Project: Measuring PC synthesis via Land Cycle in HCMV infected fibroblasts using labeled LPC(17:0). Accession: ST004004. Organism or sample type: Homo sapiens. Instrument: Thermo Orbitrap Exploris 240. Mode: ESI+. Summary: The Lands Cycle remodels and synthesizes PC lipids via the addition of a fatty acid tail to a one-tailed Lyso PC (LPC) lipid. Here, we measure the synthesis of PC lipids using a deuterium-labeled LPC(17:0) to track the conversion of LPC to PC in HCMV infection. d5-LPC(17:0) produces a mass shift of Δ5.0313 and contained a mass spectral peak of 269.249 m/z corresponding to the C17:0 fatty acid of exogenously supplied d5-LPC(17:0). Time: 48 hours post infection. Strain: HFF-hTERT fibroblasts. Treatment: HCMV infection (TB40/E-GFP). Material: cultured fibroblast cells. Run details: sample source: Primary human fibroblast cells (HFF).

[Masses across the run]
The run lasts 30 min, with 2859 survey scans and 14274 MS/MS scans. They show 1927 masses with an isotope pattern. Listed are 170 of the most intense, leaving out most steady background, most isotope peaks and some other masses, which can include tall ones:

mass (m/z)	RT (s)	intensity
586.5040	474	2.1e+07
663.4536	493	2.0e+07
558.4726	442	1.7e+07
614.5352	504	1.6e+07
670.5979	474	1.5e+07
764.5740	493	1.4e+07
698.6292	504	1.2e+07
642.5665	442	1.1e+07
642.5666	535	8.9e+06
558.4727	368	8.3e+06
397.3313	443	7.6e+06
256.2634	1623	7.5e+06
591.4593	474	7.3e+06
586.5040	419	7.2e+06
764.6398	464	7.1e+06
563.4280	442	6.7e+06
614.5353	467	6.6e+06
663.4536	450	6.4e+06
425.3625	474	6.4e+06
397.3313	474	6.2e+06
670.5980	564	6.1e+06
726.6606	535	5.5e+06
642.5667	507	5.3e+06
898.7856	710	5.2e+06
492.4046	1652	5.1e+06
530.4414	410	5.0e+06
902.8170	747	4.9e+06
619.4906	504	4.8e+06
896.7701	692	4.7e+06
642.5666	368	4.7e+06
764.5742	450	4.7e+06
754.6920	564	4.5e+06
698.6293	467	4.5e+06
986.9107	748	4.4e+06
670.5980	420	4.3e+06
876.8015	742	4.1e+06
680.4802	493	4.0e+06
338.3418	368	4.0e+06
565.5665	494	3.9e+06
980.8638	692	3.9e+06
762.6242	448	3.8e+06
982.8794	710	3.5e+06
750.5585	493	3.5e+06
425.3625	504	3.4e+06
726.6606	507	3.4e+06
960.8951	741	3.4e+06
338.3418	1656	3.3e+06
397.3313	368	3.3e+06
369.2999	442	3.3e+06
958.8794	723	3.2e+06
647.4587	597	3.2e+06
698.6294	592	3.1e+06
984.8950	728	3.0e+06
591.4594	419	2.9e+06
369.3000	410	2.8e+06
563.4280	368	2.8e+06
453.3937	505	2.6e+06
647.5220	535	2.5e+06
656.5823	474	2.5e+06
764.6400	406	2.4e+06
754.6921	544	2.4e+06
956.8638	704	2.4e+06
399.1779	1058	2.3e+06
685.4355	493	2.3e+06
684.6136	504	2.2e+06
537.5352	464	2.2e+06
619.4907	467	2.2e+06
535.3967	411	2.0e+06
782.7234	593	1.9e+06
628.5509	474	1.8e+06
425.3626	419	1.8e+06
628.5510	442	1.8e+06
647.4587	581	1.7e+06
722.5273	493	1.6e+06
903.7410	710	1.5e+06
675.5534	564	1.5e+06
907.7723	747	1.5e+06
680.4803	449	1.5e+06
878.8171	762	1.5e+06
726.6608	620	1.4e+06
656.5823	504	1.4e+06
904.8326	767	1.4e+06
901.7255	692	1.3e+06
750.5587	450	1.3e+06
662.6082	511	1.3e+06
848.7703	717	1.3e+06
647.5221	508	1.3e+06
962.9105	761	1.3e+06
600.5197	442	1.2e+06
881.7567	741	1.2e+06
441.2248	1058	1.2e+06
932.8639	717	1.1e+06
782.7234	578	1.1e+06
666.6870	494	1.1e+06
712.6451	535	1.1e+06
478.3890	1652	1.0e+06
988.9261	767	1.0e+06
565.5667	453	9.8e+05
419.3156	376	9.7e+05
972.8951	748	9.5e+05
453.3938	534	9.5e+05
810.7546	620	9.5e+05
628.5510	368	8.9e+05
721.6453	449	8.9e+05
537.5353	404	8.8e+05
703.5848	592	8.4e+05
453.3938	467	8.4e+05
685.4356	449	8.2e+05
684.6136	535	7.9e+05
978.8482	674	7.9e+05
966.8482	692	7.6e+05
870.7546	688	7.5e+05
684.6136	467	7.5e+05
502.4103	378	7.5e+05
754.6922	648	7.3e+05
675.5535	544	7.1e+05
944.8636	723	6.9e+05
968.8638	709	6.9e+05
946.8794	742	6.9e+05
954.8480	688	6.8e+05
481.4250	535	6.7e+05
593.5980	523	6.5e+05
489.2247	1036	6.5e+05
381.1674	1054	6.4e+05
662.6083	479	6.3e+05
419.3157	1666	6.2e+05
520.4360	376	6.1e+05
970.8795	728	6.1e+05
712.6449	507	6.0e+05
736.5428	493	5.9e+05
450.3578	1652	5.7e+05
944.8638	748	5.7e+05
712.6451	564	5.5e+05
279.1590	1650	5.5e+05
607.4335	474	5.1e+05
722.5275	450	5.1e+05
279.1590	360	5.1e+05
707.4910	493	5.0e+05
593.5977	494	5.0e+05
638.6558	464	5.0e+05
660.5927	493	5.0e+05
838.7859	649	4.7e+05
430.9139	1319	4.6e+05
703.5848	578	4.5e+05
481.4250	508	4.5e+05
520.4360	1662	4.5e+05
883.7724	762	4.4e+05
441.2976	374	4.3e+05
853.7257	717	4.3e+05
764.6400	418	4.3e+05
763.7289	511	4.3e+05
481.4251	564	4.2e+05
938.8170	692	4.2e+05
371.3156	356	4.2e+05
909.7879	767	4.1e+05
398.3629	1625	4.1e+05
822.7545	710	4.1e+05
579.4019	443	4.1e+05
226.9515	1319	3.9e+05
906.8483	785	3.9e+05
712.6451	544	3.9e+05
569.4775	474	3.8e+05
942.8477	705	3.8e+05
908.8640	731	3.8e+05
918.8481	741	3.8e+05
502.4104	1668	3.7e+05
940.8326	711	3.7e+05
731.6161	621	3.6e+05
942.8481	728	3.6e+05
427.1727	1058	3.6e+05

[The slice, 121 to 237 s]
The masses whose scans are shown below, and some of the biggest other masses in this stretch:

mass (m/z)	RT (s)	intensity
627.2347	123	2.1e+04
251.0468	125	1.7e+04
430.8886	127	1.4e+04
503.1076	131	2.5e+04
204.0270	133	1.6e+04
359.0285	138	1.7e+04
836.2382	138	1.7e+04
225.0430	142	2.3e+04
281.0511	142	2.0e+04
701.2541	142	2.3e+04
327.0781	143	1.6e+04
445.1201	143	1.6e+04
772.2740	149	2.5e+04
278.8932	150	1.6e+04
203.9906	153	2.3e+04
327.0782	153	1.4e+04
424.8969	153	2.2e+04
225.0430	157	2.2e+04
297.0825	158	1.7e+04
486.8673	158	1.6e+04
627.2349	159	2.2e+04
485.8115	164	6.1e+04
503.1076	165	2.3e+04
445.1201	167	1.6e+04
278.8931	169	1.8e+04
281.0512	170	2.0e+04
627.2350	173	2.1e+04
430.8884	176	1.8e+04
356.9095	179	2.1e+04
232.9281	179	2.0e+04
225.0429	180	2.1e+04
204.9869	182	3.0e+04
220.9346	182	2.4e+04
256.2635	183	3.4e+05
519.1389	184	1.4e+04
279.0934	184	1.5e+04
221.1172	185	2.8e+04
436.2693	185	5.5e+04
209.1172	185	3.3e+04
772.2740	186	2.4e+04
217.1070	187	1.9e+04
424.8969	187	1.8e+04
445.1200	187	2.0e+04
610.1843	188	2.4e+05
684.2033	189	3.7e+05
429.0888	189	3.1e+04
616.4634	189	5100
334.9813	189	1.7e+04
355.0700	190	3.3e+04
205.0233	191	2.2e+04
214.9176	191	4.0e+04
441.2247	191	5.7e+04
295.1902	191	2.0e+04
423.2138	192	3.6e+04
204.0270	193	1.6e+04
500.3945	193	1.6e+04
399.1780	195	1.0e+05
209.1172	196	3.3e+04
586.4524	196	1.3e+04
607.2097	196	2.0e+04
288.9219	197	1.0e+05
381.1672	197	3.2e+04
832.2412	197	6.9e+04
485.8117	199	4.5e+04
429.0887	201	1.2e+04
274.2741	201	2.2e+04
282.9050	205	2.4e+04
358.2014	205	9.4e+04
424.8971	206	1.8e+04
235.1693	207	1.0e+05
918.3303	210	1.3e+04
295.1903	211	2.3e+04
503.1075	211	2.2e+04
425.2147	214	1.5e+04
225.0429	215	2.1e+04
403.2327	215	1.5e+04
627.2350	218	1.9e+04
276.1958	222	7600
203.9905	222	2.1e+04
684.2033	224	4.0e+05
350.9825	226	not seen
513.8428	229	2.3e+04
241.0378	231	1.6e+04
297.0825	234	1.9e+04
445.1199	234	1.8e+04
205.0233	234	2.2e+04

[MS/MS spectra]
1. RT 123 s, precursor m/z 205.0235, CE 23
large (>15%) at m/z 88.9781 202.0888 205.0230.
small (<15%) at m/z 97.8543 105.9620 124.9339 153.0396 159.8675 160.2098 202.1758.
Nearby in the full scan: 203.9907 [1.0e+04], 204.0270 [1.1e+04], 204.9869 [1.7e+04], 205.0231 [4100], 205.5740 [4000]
Likely inorganic or metal-containing ion. The spectrum may be mixed.

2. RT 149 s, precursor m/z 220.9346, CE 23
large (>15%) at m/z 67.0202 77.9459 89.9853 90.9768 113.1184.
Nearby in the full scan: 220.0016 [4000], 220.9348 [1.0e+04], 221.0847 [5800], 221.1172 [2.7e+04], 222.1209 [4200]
Likely inorganic or metal-containing ion. The spectrum may be mixed.

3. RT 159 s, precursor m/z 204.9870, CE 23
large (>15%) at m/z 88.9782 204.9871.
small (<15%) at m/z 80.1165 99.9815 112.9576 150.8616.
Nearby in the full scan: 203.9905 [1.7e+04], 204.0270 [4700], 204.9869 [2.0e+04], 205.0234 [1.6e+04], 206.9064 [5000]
Likely inorganic or metal-containing ion.

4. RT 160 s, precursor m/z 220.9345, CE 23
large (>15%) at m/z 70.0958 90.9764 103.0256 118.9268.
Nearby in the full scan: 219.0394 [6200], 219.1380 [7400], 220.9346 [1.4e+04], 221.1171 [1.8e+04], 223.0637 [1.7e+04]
Likely inorganic or metal-containing ion. The spectrum may be mixed.

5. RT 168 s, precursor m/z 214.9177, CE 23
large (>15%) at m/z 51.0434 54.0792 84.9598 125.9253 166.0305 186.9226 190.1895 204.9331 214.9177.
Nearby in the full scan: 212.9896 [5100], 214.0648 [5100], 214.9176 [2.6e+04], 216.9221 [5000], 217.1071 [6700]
Likely inorganic or metal-containing ion. A better scan would help confirm this.

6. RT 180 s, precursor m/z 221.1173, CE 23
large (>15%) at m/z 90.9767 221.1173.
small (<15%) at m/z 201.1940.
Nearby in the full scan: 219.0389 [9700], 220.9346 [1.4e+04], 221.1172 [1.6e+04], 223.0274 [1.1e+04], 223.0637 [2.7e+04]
Tentative composition C13H17O3+. A better scan would help confirm this.

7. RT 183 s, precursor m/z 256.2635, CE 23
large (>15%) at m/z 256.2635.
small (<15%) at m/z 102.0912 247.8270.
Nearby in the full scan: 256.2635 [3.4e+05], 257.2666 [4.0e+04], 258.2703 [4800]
Tentative composition C16H34NO+. This ion alone may not settle the call.
Assigned peaks: 256.2635: C16H34NO+ precursor | 102.0912: C5H12NO+

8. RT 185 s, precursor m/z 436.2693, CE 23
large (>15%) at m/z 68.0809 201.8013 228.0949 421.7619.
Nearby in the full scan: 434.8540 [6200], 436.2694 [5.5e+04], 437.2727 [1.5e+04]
Tentative composition C24H38NO6+. This ion alone may not settle the call. Much of the strong signal is not assigned to this ion.

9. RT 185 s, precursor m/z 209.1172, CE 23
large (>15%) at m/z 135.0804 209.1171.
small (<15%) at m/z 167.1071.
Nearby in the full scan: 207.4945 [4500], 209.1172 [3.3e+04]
Ion C12H17O3+, likely [M+H]+ of C12H16O3; structure open. A better scan would help confirm this.
Assigned peaks: 209.1171: C12H17O3+ precursor | 167.1071: C10H15O2+ (C2H2O lost) | 135.0804: C9H11O+ (C3H6O2 lost)

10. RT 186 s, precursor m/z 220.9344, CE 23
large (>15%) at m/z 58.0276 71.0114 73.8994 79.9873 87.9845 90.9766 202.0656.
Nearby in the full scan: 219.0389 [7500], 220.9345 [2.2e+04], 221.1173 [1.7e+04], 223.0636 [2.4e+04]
Likely inorganic or metal-containing ion.

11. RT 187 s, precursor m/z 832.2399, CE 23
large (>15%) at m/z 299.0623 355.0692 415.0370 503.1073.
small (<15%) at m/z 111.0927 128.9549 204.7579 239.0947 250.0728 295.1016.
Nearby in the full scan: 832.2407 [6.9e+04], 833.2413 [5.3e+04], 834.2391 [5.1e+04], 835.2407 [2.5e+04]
Likely siloxane background ion. A better scan would help confirm this.

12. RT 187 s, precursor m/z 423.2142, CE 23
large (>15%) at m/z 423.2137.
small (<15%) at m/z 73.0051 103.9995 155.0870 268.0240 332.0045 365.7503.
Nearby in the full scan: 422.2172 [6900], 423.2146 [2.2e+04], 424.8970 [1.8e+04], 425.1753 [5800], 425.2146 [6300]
Tentative composition C24H32NaO5+. This ion alone may not settle the call.

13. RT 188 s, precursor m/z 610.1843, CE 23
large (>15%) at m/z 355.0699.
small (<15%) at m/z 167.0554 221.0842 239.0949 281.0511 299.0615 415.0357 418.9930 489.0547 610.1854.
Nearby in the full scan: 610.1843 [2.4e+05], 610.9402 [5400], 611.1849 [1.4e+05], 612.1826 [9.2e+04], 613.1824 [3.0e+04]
Likely siloxane background ion.

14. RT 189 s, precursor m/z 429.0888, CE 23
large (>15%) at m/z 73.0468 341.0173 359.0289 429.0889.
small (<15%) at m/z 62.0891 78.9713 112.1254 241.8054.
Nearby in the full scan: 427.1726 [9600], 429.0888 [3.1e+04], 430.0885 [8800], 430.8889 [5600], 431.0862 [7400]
Likely siloxane background ion.

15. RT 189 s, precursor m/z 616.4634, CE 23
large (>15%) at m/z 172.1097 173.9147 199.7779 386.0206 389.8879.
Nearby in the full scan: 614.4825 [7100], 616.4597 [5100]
Composition C30H66NO11+; not identified further. A better scan would help confirm this. Much of the strong signal is not assigned to this ion.

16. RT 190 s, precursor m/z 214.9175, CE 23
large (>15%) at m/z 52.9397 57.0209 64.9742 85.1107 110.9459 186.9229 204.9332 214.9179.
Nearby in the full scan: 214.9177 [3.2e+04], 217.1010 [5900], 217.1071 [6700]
Likely inorganic or metal-containing ion.

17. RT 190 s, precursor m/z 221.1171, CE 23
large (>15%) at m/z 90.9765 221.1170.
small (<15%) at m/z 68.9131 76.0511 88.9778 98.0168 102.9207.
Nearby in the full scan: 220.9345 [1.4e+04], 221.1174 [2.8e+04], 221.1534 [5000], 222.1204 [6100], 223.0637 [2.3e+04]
Tentative composition C13H17O3+. A better scan would help confirm this.

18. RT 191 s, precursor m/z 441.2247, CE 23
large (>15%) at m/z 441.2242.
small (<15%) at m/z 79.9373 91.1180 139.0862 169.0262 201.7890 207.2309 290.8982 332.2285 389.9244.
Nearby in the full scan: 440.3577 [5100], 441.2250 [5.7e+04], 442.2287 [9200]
Tentative composition C24H34NaO6+. A better scan would help confirm this.

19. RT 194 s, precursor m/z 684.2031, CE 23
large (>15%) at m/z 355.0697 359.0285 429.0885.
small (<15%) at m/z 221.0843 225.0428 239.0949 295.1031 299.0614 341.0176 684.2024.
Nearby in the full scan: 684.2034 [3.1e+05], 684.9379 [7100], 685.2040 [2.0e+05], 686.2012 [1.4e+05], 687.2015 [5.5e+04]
Likely siloxane background ion.

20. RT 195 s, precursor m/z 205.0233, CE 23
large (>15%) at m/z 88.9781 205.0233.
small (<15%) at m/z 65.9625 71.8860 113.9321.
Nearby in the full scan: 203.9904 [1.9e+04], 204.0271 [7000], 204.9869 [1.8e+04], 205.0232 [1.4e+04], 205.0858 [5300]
Likely inorganic or metal-containing ion. The spectrum may be mixed.

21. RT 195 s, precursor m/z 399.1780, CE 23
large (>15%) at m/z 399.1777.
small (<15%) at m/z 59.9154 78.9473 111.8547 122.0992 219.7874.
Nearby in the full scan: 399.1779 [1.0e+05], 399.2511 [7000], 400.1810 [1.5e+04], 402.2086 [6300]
Tentative composition C21H28NaO6+. A better scan would help confirm this.

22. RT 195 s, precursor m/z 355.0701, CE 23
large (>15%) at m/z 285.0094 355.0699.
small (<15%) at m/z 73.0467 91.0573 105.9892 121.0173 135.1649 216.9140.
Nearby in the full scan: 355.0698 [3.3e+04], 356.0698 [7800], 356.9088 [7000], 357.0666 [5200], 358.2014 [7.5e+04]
Likely siloxane background ion.

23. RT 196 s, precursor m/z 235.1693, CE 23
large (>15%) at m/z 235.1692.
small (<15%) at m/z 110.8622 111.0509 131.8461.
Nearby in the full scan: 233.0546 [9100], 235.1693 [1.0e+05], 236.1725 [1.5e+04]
Composition C15H23O2+; not identified further. A better scan would help confirm this.

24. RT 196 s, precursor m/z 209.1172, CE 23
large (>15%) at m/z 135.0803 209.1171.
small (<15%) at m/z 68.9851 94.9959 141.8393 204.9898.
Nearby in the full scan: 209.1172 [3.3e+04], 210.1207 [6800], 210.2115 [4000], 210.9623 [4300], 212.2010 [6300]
Composition C12H17O3+; not identified further.
Assigned peaks: 209.1171: C12H17O3+ precursor | 135.0803: C9H11O+ (C3H6O2 lost)

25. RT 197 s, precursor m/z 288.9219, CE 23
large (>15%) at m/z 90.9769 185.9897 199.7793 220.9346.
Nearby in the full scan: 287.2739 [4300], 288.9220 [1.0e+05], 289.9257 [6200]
Likely inorganic or metal-containing ion.

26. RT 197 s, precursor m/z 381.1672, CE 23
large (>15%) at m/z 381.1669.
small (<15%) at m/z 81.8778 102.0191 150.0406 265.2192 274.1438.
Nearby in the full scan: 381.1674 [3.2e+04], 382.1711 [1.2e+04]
Tentative composition C21H26NaO5+. This ion alone may not settle the call.

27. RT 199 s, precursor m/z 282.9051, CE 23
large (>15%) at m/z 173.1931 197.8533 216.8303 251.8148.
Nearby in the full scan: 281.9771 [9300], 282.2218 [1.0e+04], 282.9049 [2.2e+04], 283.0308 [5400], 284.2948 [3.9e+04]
Likely inorganic or metal-containing ion.

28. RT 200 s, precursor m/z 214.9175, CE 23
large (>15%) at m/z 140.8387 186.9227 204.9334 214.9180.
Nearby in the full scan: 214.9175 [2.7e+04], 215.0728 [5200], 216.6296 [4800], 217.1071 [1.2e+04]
Tentative composition C5HClNaO4S+. A better scan would help confirm this.

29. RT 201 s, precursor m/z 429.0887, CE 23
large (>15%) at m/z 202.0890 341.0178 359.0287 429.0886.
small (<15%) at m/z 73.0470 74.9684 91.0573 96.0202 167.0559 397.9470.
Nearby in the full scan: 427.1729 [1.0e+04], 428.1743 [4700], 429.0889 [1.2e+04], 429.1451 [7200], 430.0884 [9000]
Likely siloxane background ion.

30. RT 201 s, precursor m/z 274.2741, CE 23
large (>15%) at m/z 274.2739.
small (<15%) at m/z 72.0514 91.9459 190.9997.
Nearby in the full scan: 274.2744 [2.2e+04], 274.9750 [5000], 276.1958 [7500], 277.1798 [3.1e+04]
Tentative composition C16H36NO2+. A better scan would help confirm this.

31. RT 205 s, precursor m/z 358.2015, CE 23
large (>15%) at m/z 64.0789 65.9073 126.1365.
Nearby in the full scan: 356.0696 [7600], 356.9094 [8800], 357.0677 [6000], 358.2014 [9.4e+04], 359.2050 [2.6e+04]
Tentative composition C21H28NO4+. A better scan would help confirm this.

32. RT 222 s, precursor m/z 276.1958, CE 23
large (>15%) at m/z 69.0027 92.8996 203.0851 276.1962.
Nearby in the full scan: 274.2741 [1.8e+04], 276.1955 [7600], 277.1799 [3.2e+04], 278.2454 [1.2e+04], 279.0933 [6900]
Tentative composition C17H26NO2+. This ion alone may not settle the call. Much of the strong signal is not assigned to this ion.

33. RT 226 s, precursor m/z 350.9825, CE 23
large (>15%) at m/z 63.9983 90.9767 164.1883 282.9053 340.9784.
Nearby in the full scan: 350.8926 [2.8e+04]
Likely inorganic or metal-containing ion.

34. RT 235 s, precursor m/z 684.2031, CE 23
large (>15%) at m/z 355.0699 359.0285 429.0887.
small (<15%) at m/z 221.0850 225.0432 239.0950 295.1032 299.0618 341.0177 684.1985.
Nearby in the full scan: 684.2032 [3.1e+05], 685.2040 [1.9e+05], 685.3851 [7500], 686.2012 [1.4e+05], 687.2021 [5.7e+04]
Likely siloxane background ion.

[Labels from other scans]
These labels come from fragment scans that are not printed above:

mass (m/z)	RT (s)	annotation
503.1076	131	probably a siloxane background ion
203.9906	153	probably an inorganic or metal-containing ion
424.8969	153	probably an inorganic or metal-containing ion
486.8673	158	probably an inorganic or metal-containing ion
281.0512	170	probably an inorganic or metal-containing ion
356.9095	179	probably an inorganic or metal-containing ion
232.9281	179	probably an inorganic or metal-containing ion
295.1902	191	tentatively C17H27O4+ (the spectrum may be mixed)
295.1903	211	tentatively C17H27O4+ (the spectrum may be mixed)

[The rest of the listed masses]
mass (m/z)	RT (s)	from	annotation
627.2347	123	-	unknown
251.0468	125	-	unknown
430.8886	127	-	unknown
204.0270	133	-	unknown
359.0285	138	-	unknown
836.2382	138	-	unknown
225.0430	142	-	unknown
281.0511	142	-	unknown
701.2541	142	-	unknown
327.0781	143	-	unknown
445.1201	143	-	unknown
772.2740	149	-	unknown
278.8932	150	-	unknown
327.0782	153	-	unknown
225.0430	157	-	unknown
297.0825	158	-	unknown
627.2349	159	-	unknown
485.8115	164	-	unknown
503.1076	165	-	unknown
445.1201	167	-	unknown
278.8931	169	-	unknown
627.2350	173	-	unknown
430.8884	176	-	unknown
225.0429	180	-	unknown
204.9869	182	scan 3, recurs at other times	probably an inorganic or metal-containing ion (perhaps background, or a peak's tail)
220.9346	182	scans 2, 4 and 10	probably an inorganic or metal-containing ion
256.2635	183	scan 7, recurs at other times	tentatively C16H34NO+ (perhaps background, or a peak's tail)
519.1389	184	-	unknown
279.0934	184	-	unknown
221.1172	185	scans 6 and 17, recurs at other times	tentatively C13H17O3+ (perhaps background, or a peak's tail)
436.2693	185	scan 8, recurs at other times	tentatively C24H38NO6+ (the spectrum may be mixed) (perhaps background, or a peak's tail)
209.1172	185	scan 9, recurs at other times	probably C12H16O3 [M+H]+ (perhaps background, or a peak's tail)
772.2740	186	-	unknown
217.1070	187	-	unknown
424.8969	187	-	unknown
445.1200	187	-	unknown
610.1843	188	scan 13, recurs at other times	probably a siloxane background ion (perhaps background, or a peak's tail)
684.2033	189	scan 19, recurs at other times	probably a siloxane background ion (perhaps background, or a peak's tail)
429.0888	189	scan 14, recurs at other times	probably a siloxane background ion (perhaps background, or a peak's tail)
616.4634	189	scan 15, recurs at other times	probably C30H66NO11+ (the spectrum may be mixed) (perhaps background, or a peak's tail)
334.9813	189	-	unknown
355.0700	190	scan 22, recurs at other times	probably a siloxane background ion (perhaps background, or a peak's tail)
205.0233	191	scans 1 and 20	probably an inorganic or metal-containing ion
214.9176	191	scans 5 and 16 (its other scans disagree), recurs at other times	probably an inorganic or metal-containing ion (perhaps background, or a peak's tail)
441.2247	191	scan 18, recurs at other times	tentatively C24H34NaO6+ (perhaps background, or a peak's tail)
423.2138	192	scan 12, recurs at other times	tentatively C24H32NaO5+ (perhaps background, or a peak's tail)
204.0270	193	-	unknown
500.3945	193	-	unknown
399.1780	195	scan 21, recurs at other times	tentatively C21H28NaO6+ (perhaps background, or a peak's tail)
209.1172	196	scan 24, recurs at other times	C12H17O3+ (perhaps background, or a peak's tail)
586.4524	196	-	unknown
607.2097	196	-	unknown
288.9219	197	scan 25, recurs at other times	probably an inorganic or metal-containing ion (perhaps background, or a peak's tail)
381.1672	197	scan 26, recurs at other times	tentatively C21H26NaO5+ (perhaps background, or a peak's tail)
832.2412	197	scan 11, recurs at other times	probably a siloxane background ion (perhaps background, or a peak's tail)
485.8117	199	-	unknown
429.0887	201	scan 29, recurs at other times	probably a siloxane background ion (perhaps background, or a peak's tail)
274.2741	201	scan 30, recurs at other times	tentatively C16H36NO2+ (perhaps background, or a peak's tail)
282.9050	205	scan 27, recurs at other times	probably an inorganic or metal-containing ion (perhaps background, or a peak's tail)
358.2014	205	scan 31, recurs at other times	tentatively C21H28NO4+ (perhaps background, or a peak's tail)
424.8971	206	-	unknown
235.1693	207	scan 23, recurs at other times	probably C15H23O2+ (perhaps background, or a peak's tail)
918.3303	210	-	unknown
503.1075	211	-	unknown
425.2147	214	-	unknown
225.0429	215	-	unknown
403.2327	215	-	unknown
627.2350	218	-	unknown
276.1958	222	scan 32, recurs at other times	tentatively C17H26NO2+ (the spectrum may be mixed) (perhaps background, or a peak's tail)
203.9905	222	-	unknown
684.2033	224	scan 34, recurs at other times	probably a siloxane background ion (perhaps background, or a peak's tail)
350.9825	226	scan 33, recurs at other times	probably an inorganic or metal-containing ion (not in the survey scan, so doubtful) (perhaps background, or a peak's tail)
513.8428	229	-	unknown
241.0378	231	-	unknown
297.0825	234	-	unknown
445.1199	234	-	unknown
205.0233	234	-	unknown